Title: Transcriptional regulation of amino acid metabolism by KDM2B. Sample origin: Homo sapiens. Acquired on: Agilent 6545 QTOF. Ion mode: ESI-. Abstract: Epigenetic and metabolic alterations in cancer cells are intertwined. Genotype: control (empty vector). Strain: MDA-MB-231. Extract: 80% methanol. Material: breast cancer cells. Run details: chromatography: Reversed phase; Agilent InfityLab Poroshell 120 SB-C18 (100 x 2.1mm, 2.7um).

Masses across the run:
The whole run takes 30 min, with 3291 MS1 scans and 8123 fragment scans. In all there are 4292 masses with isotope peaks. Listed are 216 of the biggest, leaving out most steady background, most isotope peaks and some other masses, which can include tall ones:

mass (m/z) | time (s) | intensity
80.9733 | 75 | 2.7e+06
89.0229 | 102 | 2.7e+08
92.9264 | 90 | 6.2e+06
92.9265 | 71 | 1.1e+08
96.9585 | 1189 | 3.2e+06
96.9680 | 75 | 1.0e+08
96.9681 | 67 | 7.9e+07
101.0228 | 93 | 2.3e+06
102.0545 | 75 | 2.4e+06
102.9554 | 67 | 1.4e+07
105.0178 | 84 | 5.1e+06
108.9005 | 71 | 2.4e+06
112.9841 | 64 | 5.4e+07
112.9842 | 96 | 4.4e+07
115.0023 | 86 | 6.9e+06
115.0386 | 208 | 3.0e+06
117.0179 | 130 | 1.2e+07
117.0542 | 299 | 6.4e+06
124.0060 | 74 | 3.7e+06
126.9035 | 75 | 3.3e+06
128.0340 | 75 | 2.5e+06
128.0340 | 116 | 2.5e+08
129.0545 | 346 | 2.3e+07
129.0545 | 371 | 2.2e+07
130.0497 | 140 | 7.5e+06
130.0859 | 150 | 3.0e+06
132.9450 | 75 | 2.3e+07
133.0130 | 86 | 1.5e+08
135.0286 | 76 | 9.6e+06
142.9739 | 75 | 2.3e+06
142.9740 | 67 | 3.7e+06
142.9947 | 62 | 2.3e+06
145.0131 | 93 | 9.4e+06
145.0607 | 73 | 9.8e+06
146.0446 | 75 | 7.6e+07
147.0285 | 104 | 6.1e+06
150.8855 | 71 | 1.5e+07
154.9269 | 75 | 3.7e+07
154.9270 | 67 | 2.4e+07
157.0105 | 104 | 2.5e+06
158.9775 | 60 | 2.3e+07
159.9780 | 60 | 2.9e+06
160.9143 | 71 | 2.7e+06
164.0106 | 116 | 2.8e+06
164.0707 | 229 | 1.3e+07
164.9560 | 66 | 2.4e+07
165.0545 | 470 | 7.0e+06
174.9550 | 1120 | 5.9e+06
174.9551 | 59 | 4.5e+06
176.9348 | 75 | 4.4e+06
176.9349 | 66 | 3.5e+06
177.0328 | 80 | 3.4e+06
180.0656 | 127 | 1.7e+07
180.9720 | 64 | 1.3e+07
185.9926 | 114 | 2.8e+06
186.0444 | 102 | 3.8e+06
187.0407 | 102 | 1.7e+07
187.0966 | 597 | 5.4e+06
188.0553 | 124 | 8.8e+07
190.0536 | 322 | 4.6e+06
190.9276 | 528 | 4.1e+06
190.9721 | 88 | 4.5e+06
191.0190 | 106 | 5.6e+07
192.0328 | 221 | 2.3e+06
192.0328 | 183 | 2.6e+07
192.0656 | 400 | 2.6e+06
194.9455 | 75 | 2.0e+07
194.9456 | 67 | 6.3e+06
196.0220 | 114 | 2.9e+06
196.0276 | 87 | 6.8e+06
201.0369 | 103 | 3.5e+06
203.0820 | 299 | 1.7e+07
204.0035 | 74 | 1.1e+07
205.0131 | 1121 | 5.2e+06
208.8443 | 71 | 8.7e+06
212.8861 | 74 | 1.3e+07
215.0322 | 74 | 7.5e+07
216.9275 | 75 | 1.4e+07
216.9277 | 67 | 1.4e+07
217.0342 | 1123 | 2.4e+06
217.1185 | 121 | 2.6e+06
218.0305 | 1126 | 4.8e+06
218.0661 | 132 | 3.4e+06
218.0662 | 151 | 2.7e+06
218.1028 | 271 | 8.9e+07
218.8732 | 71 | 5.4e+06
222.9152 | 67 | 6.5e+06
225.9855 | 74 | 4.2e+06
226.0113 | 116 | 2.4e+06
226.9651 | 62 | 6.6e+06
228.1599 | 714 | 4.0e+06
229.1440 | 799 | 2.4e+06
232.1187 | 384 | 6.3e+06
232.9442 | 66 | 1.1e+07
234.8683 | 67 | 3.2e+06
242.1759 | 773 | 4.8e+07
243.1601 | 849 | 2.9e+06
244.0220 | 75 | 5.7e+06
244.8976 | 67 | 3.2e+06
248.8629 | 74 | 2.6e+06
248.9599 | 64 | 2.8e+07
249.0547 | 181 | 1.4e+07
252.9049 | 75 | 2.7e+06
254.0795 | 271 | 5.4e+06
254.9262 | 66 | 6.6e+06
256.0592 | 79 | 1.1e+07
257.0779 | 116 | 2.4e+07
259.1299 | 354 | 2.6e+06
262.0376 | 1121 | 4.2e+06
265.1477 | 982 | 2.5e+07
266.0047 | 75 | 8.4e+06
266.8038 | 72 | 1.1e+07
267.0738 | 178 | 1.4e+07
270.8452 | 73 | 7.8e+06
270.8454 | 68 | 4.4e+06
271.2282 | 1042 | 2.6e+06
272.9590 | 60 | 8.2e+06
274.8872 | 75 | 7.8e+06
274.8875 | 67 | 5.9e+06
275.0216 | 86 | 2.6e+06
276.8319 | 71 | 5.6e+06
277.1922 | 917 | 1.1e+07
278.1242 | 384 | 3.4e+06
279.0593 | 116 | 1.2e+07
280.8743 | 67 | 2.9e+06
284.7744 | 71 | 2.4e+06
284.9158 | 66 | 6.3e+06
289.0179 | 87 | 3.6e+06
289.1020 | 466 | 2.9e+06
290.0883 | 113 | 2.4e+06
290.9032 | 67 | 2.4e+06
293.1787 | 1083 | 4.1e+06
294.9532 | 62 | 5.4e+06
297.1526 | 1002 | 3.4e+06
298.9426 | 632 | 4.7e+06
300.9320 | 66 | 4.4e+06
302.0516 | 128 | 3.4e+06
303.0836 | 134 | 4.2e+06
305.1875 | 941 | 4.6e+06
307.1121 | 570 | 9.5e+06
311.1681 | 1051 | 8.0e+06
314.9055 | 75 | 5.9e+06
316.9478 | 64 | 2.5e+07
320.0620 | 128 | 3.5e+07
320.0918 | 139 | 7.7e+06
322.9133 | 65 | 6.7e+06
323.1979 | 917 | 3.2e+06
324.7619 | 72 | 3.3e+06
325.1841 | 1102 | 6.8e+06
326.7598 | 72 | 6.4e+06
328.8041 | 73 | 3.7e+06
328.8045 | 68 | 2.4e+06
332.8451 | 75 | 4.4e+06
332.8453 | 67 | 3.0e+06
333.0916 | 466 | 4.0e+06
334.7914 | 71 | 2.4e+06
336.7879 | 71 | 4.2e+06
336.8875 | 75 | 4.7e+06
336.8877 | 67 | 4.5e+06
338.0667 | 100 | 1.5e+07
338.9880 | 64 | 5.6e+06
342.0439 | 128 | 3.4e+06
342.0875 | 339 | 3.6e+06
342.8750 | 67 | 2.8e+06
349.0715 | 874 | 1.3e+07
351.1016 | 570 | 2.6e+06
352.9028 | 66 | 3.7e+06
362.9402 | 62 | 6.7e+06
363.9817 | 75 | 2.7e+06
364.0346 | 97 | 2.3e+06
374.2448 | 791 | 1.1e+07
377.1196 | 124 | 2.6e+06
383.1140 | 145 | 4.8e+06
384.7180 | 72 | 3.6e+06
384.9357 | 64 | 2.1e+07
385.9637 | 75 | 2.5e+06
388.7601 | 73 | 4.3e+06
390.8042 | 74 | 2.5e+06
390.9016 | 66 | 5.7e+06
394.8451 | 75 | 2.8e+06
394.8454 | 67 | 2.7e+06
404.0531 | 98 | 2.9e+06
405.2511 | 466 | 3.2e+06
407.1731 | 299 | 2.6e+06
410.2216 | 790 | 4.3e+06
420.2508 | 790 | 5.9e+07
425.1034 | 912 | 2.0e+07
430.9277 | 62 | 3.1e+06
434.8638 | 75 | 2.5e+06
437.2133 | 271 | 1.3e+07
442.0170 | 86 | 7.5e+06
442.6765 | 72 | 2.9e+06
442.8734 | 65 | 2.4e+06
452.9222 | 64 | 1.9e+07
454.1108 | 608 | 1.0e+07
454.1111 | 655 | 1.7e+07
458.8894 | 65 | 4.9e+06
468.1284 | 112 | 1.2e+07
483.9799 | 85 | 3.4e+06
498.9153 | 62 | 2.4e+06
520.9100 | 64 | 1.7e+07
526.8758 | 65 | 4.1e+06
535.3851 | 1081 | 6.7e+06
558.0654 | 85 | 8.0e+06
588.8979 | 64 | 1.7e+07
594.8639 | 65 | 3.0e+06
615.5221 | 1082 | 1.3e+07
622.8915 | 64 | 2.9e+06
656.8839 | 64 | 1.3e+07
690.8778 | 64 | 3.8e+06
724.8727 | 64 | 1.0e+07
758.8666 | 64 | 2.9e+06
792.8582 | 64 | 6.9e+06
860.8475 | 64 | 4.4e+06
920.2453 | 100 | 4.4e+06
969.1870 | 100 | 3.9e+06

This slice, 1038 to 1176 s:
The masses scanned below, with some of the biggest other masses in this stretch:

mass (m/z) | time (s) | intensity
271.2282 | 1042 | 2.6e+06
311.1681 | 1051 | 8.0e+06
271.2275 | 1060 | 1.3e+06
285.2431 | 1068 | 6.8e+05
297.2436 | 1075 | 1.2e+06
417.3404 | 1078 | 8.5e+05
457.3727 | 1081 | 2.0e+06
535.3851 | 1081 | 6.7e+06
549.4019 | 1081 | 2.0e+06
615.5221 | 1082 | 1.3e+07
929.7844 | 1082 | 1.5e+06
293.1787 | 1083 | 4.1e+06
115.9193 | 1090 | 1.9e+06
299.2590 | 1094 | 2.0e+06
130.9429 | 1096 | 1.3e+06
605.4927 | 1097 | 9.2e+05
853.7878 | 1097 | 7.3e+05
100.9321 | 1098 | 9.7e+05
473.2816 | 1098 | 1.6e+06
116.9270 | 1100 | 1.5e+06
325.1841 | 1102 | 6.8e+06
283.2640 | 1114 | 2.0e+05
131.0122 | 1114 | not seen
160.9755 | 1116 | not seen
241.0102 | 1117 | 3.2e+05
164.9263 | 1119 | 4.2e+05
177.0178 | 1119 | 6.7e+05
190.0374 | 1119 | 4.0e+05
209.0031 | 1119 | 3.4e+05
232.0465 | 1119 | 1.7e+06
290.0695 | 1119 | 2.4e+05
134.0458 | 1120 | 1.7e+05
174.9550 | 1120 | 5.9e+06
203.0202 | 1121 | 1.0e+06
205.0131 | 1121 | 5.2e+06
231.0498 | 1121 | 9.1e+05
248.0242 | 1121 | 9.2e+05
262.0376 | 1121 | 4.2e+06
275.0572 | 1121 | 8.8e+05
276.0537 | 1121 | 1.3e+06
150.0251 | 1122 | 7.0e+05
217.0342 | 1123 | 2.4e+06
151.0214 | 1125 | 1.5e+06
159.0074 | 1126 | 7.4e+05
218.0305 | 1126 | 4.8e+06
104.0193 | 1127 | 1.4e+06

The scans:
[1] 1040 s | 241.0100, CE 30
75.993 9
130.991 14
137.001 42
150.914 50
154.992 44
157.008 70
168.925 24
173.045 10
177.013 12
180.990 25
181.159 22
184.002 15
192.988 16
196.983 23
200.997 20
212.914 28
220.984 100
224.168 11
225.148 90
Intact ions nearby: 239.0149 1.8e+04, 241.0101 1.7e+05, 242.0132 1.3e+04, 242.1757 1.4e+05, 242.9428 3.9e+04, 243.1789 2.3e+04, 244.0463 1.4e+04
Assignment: Tentative composition C6H4F7O2-.

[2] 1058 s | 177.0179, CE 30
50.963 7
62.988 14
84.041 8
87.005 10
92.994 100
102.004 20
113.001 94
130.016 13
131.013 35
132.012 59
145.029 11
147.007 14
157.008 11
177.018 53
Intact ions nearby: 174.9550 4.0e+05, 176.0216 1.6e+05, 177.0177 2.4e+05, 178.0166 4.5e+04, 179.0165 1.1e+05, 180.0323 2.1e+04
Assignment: Mass differences fit CH2O to 147.007, CH2O2 to 131.013, CH2O2 + H2O to 113.001.

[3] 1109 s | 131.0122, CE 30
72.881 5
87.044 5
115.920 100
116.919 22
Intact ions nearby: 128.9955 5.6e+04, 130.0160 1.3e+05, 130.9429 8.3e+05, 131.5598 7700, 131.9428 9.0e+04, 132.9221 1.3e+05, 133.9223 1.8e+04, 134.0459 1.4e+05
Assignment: Reads as inorganic or metal-containing ion.

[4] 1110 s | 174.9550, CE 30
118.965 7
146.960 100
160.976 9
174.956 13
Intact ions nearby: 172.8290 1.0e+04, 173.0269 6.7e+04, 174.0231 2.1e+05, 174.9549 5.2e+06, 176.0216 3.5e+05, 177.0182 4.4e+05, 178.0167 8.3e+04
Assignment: Probably not a sample metabolite as such: calcium adduct ion, CaC3H3O6-.

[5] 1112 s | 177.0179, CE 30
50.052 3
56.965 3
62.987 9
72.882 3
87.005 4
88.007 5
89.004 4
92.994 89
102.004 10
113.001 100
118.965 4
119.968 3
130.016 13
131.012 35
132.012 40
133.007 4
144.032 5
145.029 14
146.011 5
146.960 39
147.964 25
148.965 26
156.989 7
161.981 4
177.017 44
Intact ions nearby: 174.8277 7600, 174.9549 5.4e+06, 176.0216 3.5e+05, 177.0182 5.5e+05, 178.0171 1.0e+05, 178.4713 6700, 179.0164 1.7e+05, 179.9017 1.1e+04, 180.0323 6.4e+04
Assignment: Mass differences fit CH2O2 to 131.012, CH2O2 + H2O to 113.001.

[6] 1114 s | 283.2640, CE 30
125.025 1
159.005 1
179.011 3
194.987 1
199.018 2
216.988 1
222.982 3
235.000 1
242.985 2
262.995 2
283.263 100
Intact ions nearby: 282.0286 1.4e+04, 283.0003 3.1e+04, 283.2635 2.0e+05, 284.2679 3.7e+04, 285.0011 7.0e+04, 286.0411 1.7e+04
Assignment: Ion formula C18H35O2-; adduct and structure open.

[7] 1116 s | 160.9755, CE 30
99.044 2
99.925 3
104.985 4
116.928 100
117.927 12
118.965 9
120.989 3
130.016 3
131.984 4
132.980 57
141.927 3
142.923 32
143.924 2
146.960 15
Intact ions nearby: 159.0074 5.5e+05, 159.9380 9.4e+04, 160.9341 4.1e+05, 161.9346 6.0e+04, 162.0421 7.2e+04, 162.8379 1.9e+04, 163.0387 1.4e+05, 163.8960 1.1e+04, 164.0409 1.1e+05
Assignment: Reads as inorganic or metal-containing ion.

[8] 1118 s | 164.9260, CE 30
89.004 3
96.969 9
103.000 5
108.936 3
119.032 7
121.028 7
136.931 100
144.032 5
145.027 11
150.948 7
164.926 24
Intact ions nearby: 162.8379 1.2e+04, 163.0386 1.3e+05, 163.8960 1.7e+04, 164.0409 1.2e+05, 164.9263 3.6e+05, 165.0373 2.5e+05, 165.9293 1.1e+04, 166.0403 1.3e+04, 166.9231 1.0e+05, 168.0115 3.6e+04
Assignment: Reads as inorganic or metal-containing ion.

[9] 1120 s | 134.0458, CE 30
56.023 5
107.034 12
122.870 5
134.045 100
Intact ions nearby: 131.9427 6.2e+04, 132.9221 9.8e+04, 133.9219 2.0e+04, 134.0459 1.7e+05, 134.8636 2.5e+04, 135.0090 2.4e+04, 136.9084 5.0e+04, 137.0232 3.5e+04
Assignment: Tentative composition C4H8NO4-.
Peak assignments: 107.034 C3H7O4- (loss of HCN); 134.045 precursor

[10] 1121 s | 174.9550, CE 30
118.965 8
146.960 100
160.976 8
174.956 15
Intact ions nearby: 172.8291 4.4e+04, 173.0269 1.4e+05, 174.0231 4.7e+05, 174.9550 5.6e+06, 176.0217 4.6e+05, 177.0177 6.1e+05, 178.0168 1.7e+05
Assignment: Probably not a sample metabolite as such: calcium adduct ion, CaC3H3O6-.

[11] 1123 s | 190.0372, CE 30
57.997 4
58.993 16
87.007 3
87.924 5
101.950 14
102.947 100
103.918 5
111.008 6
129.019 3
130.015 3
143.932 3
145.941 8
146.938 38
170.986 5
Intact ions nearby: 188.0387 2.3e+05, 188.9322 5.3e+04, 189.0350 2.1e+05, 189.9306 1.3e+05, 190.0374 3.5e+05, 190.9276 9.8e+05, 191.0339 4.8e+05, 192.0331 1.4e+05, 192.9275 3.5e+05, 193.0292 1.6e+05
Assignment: Reads as inorganic or metal-containing ion.

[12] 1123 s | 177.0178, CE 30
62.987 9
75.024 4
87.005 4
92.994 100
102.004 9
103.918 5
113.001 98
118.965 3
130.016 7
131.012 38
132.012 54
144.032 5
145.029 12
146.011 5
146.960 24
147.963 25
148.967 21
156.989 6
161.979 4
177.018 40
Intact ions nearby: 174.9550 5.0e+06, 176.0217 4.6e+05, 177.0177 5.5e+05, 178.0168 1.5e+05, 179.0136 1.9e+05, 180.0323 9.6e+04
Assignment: Mass differences fit CH2O2 to 131.012, CH2O2 + H2O to 113.001.

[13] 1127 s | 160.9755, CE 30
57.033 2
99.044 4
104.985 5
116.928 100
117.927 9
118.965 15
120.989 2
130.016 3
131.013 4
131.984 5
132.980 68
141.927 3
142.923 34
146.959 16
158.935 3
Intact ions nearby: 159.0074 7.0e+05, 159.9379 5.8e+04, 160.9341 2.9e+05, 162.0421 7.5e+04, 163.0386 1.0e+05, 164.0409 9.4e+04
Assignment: Reads as inorganic or metal-containing ion.

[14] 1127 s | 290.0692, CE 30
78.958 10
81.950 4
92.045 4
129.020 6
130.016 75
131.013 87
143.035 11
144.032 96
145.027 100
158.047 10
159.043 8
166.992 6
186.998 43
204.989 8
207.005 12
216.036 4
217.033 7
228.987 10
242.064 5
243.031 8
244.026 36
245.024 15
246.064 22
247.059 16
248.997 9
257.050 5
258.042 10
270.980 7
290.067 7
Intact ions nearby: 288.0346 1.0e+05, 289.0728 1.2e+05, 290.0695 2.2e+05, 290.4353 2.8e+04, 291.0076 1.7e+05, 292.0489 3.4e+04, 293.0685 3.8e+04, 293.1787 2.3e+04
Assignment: Mass differences fit C2H6O to 244.026. Candidate ion formulas, none certain: C14H13ClN3O2-, score 0.25.

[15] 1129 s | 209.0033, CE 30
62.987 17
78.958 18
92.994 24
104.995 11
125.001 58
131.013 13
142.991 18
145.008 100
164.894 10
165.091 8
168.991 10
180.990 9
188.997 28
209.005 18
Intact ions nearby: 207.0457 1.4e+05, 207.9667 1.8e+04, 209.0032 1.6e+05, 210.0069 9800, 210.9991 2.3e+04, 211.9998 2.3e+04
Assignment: Tentative composition C5H3F6O2-.
Peak assignments: 92.994 C3F3- (loss of C2H3F3O2); 104.995 C4F3-; 125.001 C4HF4- (loss of CH2F2O2); 142.991 C4F5- (loss of CH3FO2); 145.008 C4H2F5- (loss of CHFO2); 188.997 C5H2F5O2- (loss of HF)
Ranked candidates for C5H4F6O2 [M-H]-: 4,4,4-trifluoro-3-(trifluoromethyl)butanoic acid, O=C(O)CC(C(F)(F)F)C(F)(F)F (0.13); 2,2,4,4,5,5-hexafluoropentanoic acid, O=C(O)C(F)(F)CC(F)(F)C(F)F (0.04); none of these (0.83)

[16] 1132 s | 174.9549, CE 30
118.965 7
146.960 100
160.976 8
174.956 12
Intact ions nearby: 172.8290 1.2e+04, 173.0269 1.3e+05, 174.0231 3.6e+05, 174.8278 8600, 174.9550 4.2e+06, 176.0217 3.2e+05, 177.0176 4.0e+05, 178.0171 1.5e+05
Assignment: Probably not a sample metabolite as such: calcium adduct ion, CaC3H3O6-.

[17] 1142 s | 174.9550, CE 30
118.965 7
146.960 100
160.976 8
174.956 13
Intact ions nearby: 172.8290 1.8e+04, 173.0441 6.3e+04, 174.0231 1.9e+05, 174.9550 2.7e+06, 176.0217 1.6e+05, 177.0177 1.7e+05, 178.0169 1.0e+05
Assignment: Probably not a sample metabolite as such: calcium adduct ion, CaC3H3O6-.

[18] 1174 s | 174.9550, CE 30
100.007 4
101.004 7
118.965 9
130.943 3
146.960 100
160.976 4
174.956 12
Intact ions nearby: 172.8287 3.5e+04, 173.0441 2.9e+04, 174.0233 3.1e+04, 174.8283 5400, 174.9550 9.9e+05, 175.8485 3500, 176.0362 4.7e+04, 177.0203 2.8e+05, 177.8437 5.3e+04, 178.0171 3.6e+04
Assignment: Probably not a sample metabolite as such: calcium adduct ion, CaC3H3O6-. A better scan would help confirm this.

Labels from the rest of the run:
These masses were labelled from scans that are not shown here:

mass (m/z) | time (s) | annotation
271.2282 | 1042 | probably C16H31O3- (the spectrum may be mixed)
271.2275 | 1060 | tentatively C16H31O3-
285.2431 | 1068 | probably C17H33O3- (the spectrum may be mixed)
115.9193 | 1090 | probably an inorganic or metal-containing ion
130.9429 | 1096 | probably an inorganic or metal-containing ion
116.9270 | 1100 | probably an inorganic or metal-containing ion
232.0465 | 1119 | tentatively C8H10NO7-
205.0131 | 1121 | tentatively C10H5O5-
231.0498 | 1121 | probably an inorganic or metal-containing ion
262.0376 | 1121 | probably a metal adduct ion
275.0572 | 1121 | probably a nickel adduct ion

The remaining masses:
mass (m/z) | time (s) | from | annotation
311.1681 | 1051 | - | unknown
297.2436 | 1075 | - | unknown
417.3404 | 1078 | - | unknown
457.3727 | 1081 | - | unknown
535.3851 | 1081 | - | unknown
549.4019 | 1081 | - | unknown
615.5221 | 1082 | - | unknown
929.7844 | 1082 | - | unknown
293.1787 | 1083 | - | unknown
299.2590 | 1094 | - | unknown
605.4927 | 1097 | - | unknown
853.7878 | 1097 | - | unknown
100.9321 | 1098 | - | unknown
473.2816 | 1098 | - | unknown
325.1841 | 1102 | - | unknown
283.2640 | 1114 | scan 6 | probably C18H35O2-
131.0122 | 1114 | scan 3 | probably an inorganic or metal-containing ion (not in the survey scan, so doubtful)
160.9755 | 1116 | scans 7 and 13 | probably an inorganic or metal-containing ion (not in the survey scan, so doubtful)
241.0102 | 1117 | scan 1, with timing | tentatively C6H4F7O2-, though it may just be [M-H+CH3COONa]- of the molecule that gives 205.0131 (tentatively C9H4O3)
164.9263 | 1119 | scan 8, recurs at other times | probably an inorganic or metal-containing ion (perhaps background, or a peak's tail)
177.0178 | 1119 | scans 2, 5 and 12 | unknown
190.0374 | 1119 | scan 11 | probably an inorganic or metal-containing ion
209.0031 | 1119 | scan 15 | tentatively C5H3F6O2-
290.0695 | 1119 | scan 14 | unknown
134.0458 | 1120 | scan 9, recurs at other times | tentatively C4H8NO4- (perhaps background, or a peak's tail)
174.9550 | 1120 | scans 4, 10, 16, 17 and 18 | probably a calcium adduct ion
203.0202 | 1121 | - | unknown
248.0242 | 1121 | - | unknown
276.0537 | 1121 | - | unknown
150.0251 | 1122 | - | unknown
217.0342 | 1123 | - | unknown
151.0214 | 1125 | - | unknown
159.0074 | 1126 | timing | probably [M-H]- of the molecule that gives 205.0131 (tentatively C9H4O3)
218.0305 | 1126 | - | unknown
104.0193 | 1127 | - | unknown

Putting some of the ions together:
- At 1121 s, 2 masses probably come from one molecule, C9H4O3: 205.0131 [M+HCOO]- and 159.0074 [M-H]-.